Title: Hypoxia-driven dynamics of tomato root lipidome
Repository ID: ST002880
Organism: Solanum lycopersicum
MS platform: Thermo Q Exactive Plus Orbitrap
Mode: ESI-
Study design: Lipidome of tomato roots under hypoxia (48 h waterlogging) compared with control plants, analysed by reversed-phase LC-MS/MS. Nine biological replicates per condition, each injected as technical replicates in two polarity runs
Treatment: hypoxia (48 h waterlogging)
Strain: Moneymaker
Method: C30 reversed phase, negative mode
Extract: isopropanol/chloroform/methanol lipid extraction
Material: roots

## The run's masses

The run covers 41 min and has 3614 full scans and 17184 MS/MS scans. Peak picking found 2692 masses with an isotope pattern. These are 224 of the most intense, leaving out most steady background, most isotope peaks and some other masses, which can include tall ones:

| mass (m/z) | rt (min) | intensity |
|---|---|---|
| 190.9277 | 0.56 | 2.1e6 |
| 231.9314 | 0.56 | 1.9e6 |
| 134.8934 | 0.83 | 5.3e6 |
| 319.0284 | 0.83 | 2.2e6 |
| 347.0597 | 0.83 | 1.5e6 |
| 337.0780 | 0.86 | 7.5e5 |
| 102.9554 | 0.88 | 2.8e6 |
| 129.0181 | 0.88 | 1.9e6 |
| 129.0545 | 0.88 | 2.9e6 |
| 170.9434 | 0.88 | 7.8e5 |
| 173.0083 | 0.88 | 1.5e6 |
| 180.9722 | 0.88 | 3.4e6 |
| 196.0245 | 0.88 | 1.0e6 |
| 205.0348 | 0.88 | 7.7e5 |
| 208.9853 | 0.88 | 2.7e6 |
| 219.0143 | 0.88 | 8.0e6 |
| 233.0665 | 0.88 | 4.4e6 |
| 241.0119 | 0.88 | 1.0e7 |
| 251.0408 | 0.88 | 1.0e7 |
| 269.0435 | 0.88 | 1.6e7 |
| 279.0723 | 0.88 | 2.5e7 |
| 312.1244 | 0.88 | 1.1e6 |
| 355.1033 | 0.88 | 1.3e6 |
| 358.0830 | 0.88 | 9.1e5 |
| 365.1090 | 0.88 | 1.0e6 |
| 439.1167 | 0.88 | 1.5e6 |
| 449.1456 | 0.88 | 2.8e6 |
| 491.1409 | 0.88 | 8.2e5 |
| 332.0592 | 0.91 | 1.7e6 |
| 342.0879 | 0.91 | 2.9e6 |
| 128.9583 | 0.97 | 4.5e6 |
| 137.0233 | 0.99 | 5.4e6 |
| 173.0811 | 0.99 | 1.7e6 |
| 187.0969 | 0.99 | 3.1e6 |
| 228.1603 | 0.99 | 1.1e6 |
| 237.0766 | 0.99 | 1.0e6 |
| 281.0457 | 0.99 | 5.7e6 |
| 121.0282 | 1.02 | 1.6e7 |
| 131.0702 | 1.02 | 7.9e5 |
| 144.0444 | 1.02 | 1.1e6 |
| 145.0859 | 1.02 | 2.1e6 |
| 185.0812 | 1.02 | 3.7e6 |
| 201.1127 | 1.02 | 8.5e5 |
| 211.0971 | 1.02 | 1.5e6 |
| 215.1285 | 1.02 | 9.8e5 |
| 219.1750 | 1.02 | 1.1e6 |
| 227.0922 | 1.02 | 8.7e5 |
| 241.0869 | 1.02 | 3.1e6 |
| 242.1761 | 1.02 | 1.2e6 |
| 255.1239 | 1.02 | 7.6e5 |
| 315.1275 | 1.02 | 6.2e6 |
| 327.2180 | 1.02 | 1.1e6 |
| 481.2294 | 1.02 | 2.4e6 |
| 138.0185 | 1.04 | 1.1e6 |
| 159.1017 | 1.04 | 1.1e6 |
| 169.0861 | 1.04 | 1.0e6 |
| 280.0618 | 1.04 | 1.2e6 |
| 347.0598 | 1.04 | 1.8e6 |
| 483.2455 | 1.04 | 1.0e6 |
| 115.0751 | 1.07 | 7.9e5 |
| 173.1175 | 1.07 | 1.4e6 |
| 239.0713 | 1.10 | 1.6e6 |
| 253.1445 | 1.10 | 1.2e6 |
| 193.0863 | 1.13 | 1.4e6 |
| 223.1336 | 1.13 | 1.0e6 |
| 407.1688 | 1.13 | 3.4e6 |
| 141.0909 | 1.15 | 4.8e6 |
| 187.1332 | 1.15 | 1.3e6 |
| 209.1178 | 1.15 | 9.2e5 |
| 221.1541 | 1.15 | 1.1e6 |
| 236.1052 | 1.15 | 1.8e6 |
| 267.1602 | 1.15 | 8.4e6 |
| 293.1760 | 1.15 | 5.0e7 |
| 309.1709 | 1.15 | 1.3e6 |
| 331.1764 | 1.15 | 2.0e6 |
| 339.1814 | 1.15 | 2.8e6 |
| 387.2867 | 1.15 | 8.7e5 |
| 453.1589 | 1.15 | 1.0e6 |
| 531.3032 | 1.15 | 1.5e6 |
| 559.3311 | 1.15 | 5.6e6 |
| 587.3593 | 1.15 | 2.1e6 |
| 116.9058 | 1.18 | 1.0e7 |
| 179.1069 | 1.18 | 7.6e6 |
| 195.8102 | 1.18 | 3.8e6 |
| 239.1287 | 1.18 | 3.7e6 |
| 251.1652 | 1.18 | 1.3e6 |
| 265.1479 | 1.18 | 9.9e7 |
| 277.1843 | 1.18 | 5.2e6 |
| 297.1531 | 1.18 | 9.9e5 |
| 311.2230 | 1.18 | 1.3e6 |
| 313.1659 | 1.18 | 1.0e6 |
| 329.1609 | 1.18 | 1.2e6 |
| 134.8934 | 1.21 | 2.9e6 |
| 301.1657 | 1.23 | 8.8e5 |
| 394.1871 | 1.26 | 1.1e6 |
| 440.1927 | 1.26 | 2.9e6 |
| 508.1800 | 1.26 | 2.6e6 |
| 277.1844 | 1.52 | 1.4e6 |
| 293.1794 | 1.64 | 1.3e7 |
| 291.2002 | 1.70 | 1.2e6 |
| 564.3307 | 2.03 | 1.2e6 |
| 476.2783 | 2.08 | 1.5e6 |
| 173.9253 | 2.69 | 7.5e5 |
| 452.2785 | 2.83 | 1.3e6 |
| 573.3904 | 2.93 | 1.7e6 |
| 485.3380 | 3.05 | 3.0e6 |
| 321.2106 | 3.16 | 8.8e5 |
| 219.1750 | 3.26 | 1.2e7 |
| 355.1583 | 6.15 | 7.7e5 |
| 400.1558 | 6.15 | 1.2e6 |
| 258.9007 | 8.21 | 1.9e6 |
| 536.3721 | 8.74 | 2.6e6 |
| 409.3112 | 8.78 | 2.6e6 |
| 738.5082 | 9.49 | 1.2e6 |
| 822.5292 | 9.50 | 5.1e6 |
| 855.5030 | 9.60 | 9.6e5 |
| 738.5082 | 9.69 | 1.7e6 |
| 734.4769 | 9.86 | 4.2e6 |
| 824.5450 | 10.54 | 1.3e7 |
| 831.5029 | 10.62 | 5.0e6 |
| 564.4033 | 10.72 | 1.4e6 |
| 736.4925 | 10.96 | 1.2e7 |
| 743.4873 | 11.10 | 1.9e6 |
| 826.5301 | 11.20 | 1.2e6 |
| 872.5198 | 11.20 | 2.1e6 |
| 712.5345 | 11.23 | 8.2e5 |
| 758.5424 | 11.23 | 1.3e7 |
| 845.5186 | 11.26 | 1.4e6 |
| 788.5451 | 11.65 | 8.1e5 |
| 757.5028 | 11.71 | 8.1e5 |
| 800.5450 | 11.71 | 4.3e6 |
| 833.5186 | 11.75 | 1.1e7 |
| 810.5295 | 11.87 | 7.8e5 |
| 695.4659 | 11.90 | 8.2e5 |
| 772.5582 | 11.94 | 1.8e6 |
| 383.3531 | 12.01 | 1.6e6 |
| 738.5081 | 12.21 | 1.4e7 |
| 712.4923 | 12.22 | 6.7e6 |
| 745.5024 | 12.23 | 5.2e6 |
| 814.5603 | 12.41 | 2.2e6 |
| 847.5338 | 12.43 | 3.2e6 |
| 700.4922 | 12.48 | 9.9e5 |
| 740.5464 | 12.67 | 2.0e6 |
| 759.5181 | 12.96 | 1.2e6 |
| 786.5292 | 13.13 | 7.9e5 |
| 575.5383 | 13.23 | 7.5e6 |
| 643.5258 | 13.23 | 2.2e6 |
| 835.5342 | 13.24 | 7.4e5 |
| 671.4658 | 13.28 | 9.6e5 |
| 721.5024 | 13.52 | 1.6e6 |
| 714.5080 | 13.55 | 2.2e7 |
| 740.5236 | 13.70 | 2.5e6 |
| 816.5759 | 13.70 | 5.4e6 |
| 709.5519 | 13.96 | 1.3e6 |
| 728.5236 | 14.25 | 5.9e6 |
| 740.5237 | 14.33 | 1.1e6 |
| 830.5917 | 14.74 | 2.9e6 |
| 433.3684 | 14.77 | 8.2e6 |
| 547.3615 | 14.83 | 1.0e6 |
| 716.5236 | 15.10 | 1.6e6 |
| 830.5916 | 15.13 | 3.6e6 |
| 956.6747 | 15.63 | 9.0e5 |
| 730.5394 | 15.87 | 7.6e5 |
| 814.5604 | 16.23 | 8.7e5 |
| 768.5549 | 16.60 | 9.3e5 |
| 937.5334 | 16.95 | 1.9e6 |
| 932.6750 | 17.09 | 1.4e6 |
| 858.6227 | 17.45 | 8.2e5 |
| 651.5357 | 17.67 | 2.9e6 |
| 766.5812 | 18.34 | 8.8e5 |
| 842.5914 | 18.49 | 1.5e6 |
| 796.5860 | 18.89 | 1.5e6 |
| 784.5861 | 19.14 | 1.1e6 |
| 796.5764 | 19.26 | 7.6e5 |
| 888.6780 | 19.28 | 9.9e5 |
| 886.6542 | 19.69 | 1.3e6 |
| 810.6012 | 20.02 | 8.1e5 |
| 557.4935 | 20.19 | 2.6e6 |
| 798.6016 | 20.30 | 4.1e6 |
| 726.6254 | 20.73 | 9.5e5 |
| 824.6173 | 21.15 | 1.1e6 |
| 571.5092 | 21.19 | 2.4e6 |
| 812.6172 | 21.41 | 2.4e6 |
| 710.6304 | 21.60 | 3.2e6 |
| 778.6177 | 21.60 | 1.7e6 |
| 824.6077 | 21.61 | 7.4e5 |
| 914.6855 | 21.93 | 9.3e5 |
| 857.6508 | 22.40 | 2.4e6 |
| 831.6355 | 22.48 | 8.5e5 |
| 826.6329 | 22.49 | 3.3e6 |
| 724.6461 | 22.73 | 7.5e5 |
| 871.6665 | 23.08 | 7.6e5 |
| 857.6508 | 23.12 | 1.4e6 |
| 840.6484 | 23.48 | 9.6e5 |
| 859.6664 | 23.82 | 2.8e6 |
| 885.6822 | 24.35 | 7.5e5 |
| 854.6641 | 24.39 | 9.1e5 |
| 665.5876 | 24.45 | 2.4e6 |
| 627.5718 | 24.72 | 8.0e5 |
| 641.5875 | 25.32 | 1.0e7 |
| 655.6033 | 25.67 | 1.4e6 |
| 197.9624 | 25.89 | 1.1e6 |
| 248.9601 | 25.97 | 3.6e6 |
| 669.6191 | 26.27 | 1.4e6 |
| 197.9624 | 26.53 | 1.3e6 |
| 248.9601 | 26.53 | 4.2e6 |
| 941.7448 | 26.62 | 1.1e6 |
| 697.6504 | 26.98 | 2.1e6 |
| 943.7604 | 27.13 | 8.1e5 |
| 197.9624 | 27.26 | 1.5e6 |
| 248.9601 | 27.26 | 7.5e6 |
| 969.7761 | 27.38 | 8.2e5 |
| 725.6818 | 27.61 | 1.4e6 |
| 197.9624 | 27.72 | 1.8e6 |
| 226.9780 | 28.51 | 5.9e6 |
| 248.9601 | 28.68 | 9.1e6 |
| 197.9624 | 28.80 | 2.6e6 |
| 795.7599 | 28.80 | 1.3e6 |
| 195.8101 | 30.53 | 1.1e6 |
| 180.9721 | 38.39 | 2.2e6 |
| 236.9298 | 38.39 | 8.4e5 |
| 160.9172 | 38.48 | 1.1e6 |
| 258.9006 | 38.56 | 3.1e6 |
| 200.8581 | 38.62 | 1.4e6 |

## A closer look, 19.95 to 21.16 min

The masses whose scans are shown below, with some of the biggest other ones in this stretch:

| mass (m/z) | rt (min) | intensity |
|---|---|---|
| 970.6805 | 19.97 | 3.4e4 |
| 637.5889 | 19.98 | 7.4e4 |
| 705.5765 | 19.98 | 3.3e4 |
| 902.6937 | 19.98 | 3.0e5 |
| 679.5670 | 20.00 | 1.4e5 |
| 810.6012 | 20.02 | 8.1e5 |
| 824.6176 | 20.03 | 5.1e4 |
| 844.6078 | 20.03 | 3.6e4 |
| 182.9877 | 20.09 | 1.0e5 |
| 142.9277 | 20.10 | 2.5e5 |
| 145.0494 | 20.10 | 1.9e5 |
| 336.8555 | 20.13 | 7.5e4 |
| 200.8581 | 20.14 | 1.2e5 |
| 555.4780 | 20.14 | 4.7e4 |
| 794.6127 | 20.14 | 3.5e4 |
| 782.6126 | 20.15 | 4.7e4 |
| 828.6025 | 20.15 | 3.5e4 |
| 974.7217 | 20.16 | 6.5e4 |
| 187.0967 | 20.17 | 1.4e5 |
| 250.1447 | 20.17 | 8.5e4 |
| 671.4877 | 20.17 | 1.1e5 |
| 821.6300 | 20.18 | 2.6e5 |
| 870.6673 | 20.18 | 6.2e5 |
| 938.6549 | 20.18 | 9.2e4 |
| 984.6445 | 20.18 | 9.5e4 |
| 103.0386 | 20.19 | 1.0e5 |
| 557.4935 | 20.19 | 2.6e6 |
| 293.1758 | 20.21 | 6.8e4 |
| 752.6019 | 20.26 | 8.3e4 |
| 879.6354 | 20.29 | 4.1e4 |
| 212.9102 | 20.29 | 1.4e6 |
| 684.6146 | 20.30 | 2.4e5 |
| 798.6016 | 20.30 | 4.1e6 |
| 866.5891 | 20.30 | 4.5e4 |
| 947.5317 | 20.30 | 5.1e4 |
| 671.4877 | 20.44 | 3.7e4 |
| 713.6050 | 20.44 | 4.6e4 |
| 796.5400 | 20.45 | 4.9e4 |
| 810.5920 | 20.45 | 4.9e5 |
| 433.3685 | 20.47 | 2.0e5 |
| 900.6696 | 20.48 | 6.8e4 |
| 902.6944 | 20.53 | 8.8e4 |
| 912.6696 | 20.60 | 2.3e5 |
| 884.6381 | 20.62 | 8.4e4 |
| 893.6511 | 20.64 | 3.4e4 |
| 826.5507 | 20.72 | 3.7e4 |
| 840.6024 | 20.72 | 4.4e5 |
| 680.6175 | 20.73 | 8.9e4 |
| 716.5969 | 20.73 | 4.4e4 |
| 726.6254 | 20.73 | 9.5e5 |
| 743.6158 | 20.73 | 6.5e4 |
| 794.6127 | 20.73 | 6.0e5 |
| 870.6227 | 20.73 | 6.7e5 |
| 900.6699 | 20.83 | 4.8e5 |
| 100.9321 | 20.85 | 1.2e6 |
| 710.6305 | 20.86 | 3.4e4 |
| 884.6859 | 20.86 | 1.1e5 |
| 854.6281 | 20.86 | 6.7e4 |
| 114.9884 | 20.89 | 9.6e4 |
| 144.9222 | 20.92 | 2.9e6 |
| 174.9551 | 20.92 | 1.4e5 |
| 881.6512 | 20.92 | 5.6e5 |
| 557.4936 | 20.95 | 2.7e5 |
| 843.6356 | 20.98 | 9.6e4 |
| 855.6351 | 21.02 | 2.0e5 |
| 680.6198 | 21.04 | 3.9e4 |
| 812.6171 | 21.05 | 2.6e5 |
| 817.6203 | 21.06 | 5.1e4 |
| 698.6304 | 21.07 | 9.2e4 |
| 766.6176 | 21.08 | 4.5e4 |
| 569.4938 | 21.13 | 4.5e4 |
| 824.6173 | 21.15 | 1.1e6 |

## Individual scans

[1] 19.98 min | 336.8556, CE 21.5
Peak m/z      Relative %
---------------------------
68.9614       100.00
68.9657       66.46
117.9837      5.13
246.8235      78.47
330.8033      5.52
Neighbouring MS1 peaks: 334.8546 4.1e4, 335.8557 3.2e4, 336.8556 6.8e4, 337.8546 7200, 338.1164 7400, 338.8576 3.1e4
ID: Reads as inorganic or metal-containing ion.

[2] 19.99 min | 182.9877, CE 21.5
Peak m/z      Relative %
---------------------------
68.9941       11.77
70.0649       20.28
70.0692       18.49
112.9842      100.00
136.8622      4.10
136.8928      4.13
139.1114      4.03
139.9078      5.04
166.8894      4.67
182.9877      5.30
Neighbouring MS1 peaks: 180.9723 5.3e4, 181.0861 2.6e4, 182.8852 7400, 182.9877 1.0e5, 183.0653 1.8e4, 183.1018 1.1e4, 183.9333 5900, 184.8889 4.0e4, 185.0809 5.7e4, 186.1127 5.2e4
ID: Reads as inorganic or metal-containing ion. This scan alone may not settle the call.

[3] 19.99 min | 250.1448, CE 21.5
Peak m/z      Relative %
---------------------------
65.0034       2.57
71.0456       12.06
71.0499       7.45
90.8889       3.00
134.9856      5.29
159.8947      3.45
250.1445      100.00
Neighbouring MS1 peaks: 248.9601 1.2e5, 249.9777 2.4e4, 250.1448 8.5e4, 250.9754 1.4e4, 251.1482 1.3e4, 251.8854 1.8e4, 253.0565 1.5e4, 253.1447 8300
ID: Reads as inorganic or metal-containing ion. This scan alone may not settle the call.

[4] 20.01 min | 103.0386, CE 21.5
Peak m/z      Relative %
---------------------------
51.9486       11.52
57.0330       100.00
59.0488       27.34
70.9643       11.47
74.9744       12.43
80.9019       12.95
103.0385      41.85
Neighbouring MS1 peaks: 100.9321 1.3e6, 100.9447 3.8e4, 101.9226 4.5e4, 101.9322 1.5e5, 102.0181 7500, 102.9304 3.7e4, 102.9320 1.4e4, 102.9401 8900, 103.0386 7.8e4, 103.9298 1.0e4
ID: Precursor loses CO2 to 59.0488, CH2O2 to 57.0330.

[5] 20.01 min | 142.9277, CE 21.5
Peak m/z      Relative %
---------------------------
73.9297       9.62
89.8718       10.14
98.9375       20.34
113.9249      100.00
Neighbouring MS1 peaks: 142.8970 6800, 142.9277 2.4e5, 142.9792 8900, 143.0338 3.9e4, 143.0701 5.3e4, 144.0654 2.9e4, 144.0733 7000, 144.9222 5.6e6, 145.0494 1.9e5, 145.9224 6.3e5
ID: Reads as inorganic or metal-containing ion.

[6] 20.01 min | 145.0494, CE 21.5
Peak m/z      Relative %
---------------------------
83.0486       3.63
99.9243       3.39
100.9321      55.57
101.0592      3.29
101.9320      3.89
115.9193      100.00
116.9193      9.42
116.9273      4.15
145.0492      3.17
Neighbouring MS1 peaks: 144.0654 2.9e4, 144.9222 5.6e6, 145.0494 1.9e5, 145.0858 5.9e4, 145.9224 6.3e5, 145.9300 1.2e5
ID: Reads as inorganic or metal-containing ion. The spectrum may be mixed.

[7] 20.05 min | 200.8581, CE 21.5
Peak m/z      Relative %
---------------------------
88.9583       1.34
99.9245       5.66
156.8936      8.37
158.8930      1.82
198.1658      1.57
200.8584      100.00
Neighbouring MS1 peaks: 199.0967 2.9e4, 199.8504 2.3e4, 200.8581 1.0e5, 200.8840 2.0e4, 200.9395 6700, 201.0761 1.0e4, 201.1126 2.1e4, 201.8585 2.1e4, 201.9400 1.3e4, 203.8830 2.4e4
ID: Reads as inorganic or metal-containing ion.

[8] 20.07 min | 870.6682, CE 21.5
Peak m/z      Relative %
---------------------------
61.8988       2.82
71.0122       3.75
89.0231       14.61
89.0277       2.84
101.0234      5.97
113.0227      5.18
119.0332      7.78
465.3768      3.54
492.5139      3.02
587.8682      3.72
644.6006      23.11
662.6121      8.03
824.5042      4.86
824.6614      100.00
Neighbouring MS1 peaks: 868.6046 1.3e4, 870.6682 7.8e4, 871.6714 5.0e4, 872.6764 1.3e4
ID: The ion is C49H92NO11-.
Peak assignments: 101.0234 C4H5O3- | 824.6614 C48H90NO9-

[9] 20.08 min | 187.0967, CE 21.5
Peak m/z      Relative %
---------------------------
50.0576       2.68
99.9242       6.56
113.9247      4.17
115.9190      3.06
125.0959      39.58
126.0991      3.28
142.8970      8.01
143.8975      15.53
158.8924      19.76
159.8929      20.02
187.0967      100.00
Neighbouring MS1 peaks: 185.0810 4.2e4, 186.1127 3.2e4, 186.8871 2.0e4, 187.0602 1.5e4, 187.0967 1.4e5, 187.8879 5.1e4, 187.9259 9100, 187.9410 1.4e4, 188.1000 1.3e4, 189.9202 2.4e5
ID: Reads as inorganic or metal-containing ion. This scan alone may not settle the call.

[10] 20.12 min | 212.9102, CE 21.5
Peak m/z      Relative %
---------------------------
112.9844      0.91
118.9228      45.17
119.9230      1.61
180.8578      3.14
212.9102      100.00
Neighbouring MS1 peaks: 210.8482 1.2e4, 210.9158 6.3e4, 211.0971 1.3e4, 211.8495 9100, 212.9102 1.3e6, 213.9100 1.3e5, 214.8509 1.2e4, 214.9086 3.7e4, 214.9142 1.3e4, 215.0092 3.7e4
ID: Reads as inorganic or metal-containing ion.

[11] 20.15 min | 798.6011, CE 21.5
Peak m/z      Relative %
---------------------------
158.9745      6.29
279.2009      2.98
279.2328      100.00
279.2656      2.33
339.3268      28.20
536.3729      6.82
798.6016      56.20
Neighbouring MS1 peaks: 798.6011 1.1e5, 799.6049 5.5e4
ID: Ion C45H85NO8P-, likely [M-H]- of C45H86NO8P; structure open. Class: Glycerophospholipids.
Peak assignments: 279.2328 C18H31O2- | 339.3268 C22H43O2- | 536.3729 C27H55NO7P- | 798.6016 C45H85NO8P- (precursor)

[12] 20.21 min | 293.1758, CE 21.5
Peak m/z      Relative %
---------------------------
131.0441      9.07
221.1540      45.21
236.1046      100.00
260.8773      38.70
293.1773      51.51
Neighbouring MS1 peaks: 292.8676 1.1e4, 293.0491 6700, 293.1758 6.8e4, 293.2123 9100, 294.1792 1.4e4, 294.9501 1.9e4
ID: The ion is C17H25O4-.
Peak assignments: 221.1540 C14H21O2- | 236.1046 C13H16O4-• | 293.1773 C17H25O4- (precursor)

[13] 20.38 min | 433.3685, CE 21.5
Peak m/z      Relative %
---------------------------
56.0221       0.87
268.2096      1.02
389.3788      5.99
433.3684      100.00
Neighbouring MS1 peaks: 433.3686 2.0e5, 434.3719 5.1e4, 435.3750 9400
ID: The ion is C28H49O3-.
Peak assignments: 389.3788 C27H49O- | 433.3684 C28H49O3- (precursor)

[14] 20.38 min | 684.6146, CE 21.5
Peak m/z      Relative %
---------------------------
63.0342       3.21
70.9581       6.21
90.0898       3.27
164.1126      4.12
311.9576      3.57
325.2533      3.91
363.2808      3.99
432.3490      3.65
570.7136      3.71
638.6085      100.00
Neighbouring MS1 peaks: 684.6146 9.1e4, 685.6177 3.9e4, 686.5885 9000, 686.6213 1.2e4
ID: The ion is C41H82NO6-.
Peak assignments: 638.6085 C40H80NO4-

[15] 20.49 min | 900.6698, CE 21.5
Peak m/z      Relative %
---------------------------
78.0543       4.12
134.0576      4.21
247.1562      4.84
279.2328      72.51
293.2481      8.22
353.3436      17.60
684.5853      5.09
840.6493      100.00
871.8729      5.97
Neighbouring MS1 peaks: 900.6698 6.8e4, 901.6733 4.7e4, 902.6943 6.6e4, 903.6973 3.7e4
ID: The fragments point to phosphatidylcholine: PC 18:2_23:0, C49H94NO8P, [M+HCOO]-. Chain lengths come from the fragments; sn-positions and double-bond positions are open.
Peak assignments: 279.2328 C18H31O2- | 293.2481 C19H33O2- | 840.6493 C48H91NO8P-

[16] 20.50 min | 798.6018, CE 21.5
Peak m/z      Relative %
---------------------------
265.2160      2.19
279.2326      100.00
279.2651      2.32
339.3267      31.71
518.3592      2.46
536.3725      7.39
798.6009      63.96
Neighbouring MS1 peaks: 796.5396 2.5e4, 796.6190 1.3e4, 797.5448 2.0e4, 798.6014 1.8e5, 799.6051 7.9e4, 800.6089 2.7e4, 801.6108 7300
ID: Level 3: PE 18:2_22:0 | C45H86NO8P | [M-H]-. Chain lengths come from the fragments; sn-positions and double-bond positions are open.
Peak assignments: 279.2326 C18H31O2- | 339.3267 C22H43O2- | 536.3725 C27H55NO7P- | 798.6009 C45H85NO8P- (precursor)

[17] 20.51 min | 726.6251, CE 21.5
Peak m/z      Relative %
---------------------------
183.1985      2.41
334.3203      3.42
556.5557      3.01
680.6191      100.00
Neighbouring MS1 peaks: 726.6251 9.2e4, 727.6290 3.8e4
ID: The ion is C43H84NO7-. Class: Sphingolipids.
Peak assignments: 680.6191 C42H82NO5-

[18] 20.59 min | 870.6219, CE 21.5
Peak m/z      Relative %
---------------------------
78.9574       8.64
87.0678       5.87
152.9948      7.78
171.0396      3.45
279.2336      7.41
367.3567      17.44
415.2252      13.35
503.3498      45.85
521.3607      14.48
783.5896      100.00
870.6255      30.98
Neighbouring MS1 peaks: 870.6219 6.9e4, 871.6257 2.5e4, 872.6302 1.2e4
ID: The ion is C48H89NO10P-. Class: Glycerophospholipids.
Peak assignments: 152.9948 C3H6O5P- | 279.2336 C18H31O2- | 415.2252 C21H36O6P- | 503.3498 C27H52O6P- | 521.3607 C27H54O7P- | 783.5896 C45H84O8P- | 870.6255 C48H89NO10P- (precursor)

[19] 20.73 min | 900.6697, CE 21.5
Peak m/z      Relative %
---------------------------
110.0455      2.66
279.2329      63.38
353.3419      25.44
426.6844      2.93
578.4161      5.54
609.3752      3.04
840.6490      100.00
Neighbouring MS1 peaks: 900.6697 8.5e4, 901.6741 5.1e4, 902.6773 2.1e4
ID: [M+HCOO]- of PC 18:2_23:0, C49H94NO8P (rule-based lipid annotation).
Peak assignments: 279.2329 C18H31O2- | 353.3419 C23H45O2- | 840.6490 C48H91NO8P-

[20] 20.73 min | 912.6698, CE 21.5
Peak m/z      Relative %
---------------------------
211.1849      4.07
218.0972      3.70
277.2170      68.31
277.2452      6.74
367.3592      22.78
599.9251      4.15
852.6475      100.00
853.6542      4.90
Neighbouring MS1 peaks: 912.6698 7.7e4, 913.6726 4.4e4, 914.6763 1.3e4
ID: Fragments are those of a phosphatidylcholine. Mass fits PC 18:3_24:0, C50H94NO8P, as [M+HCOO]-. Chain lengths come from the fragments; sn-positions and double-bond positions are open.
Peak assignments: 277.2170 C18H29O2- | 852.6475 C49H91NO8P-

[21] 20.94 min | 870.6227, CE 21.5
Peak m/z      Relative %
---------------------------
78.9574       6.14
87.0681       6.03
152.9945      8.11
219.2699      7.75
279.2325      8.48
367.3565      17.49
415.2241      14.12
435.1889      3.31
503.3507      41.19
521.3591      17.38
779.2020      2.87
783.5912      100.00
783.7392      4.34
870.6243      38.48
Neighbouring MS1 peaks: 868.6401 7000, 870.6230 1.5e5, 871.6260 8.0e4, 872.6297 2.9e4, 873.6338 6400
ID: Ion C48H89NO10P-, likely [M-H]- of C48H90NO10P; structure open.
Peak assignments: 279.2325 C18H31O2- | 415.2241 C21H36O6P- | 503.3507 C27H52O6P- | 783.5912 C45H84O8P- | 870.6243 C48H89NO10P- (precursor)

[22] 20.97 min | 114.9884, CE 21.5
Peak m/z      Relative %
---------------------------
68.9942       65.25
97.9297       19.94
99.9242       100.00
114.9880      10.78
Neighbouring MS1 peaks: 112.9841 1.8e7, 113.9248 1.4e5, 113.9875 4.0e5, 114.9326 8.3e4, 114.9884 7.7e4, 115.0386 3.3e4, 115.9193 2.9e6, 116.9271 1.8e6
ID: Reads as inorganic or metal-containing ion. This scan alone may not settle the call. The spectrum may be mixed.

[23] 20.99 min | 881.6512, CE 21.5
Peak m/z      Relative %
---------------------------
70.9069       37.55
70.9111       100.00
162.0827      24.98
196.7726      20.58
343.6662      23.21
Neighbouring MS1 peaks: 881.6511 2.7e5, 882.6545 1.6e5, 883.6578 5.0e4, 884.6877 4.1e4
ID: Best ion formula, uncertain: C54H89O9-. This scan alone may not settle the call. Some main peaks are unassigned, so the spectrum may be mixed.

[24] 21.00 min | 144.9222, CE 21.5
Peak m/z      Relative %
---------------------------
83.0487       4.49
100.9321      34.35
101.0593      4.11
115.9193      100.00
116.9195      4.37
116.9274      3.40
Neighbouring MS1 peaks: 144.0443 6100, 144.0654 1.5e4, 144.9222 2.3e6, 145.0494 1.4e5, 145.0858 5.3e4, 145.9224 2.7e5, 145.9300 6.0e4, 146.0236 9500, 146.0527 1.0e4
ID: Reads as inorganic or metal-containing ion.

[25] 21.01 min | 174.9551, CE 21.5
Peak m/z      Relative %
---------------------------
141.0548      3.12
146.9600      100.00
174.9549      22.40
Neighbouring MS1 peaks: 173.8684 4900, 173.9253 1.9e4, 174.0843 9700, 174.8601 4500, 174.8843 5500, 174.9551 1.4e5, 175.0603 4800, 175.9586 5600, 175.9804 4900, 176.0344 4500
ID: Reads as inorganic or metal-containing ion. This scan alone may not settle the call.

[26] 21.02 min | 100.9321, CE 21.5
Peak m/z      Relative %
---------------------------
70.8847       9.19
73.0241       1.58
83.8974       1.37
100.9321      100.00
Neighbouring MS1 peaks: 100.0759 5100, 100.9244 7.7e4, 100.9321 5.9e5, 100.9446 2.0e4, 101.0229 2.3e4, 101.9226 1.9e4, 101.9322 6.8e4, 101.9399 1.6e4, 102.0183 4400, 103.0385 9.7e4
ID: Reads as inorganic or metal-containing ion. This scan alone may not settle the call.

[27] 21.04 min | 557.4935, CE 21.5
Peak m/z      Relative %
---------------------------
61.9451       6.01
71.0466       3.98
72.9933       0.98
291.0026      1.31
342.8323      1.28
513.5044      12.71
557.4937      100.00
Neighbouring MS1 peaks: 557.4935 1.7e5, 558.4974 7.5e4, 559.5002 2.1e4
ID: Best ion formula, uncertain: C37H65O3-.
Peak assignments: 72.9933 C2HO3- | 513.5044 C36H65O- | 557.4937 C37H65O3- (precursor)

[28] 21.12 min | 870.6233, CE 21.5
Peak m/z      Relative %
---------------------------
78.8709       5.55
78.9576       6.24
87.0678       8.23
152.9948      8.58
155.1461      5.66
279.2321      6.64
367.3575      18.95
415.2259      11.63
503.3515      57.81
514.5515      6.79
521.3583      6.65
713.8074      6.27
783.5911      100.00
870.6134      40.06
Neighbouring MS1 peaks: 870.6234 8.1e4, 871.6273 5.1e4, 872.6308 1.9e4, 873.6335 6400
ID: The ion is C48H89NO10P-. Class: Glycerophospholipids.
Peak assignments: 152.9948 C3H6O5P- | 279.2321 C18H31O2- | 367.3575 C24H47O2- | 415.2259 C21H36O6P- | 503.3515 C27H52O6P- | 783.5911 C45H84O8P- | 870.6134 C48H89NO10P- (precursor)

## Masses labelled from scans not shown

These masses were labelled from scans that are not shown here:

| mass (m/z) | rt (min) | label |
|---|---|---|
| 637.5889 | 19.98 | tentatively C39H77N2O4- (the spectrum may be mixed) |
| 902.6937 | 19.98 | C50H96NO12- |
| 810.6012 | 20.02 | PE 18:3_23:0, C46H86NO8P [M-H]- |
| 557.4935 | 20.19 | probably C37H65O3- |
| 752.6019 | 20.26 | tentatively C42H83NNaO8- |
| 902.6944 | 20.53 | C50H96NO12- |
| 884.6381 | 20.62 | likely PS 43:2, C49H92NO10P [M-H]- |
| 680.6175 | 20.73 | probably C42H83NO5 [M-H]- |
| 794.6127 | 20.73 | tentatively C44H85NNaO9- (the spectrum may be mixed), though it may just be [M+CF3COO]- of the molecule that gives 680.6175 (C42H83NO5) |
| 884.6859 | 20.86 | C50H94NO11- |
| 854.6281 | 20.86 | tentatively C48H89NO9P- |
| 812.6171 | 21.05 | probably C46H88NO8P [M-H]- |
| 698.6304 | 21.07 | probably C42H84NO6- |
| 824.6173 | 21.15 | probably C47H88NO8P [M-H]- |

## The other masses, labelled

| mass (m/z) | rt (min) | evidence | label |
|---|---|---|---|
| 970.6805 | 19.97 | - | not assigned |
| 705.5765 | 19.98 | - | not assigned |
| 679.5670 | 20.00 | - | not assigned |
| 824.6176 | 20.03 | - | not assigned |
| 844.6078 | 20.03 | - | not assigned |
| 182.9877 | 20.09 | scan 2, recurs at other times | probably an inorganic or metal-containing ion (perhaps background, or a peak's tail) |
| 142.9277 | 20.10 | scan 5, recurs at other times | probably an inorganic or metal-containing ion (perhaps background, or a peak's tail) |
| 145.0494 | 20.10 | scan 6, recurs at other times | probably an inorganic or metal-containing ion (perhaps background, or a peak's tail) |
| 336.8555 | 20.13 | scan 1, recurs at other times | probably an inorganic or metal-containing ion (perhaps background, or a peak's tail) |
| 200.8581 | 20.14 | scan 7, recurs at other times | probably an inorganic or metal-containing ion (perhaps background, or a peak's tail) |
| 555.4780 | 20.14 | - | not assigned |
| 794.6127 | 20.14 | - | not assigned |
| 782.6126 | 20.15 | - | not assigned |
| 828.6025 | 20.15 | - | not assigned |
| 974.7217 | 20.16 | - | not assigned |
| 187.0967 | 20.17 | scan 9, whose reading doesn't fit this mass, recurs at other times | not assigned (perhaps background, or a peak's tail) |
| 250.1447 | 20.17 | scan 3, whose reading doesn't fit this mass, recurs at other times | not assigned (perhaps background, or a peak's tail) |
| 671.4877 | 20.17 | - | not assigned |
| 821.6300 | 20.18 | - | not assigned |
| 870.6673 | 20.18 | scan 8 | C49H92NO11- |
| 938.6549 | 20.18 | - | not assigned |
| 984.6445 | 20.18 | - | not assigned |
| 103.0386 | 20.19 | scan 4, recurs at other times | not assigned (perhaps background, or a peak's tail) |
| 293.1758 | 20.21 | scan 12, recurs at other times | C17H25O4- (perhaps background, or a peak's tail) |
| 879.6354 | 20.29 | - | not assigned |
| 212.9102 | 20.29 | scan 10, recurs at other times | probably an inorganic or metal-containing ion (perhaps background, or a peak's tail) |
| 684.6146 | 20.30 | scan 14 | C41H82NO6- |
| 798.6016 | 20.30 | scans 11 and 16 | PE 18:2_22:0, C45H86NO8P [M-H]- |
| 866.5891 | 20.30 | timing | probably [M-H+HCOONa]- of the molecule that gives 798.6016 (PE 18:2_22:0) |
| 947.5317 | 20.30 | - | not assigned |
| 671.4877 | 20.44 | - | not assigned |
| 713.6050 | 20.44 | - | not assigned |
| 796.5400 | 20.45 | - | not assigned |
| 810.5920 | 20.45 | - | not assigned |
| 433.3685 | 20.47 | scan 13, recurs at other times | C28H49O3- (perhaps background, or a peak's tail) |
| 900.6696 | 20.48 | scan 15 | PC 18:2_23:0, C49H94NO8P [M+HCOO]- |
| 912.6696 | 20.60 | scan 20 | PC 18:3_24:0, C50H94NO8P [M+HCOO]- |
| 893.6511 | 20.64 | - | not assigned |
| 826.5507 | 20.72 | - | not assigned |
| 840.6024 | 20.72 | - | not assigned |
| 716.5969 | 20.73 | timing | probably [M+Cl]- of the molecule that gives 680.6175 (C42H83NO5) |
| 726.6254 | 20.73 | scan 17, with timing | probably [M+HCOO]- of the molecule that gives 680.6175 (C42H83NO5) |
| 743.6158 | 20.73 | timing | probably [M+NO3]- of the molecule that gives 680.6175 (C42H83NO5) |
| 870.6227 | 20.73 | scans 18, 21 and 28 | probably C48H90NO10P [M-H]- |
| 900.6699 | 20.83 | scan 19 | PC 18:2_23:0, C49H94NO8P [M+HCOO]- |
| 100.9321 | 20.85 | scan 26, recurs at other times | probably an inorganic or metal-containing ion (perhaps background, or a peak's tail) |
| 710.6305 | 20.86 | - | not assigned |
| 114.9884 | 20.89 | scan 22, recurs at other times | probably an inorganic or metal-containing ion (perhaps background, or a peak's tail) |
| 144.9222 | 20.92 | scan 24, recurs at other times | probably an inorganic or metal-containing ion (perhaps background, or a peak's tail) |
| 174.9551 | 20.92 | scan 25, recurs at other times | probably an inorganic or metal-containing ion (perhaps background, or a peak's tail) |
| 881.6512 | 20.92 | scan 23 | tentatively C54H89O9- (the spectrum may be mixed) |
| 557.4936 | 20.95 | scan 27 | tentatively C37H65O3- |
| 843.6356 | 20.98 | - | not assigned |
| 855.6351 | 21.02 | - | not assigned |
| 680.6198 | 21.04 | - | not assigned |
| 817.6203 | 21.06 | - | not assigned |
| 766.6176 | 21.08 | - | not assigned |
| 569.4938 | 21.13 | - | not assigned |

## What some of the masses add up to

- At 20.30 min, 2 masses probably come from one molecule, PE 18:2_22:0 (C45H86NO8P): 798.6016 [M-H]- and 866.5891 [M-H+HCOONa]-.
- At 20.73 min, 4 masses probably come from one molecule, C42H83NO5: 680.6175 [M-H]-, 726.6254 [M+HCOO]-, 716.5969 [M+Cl]- and 743.6158 [M+NO3]-.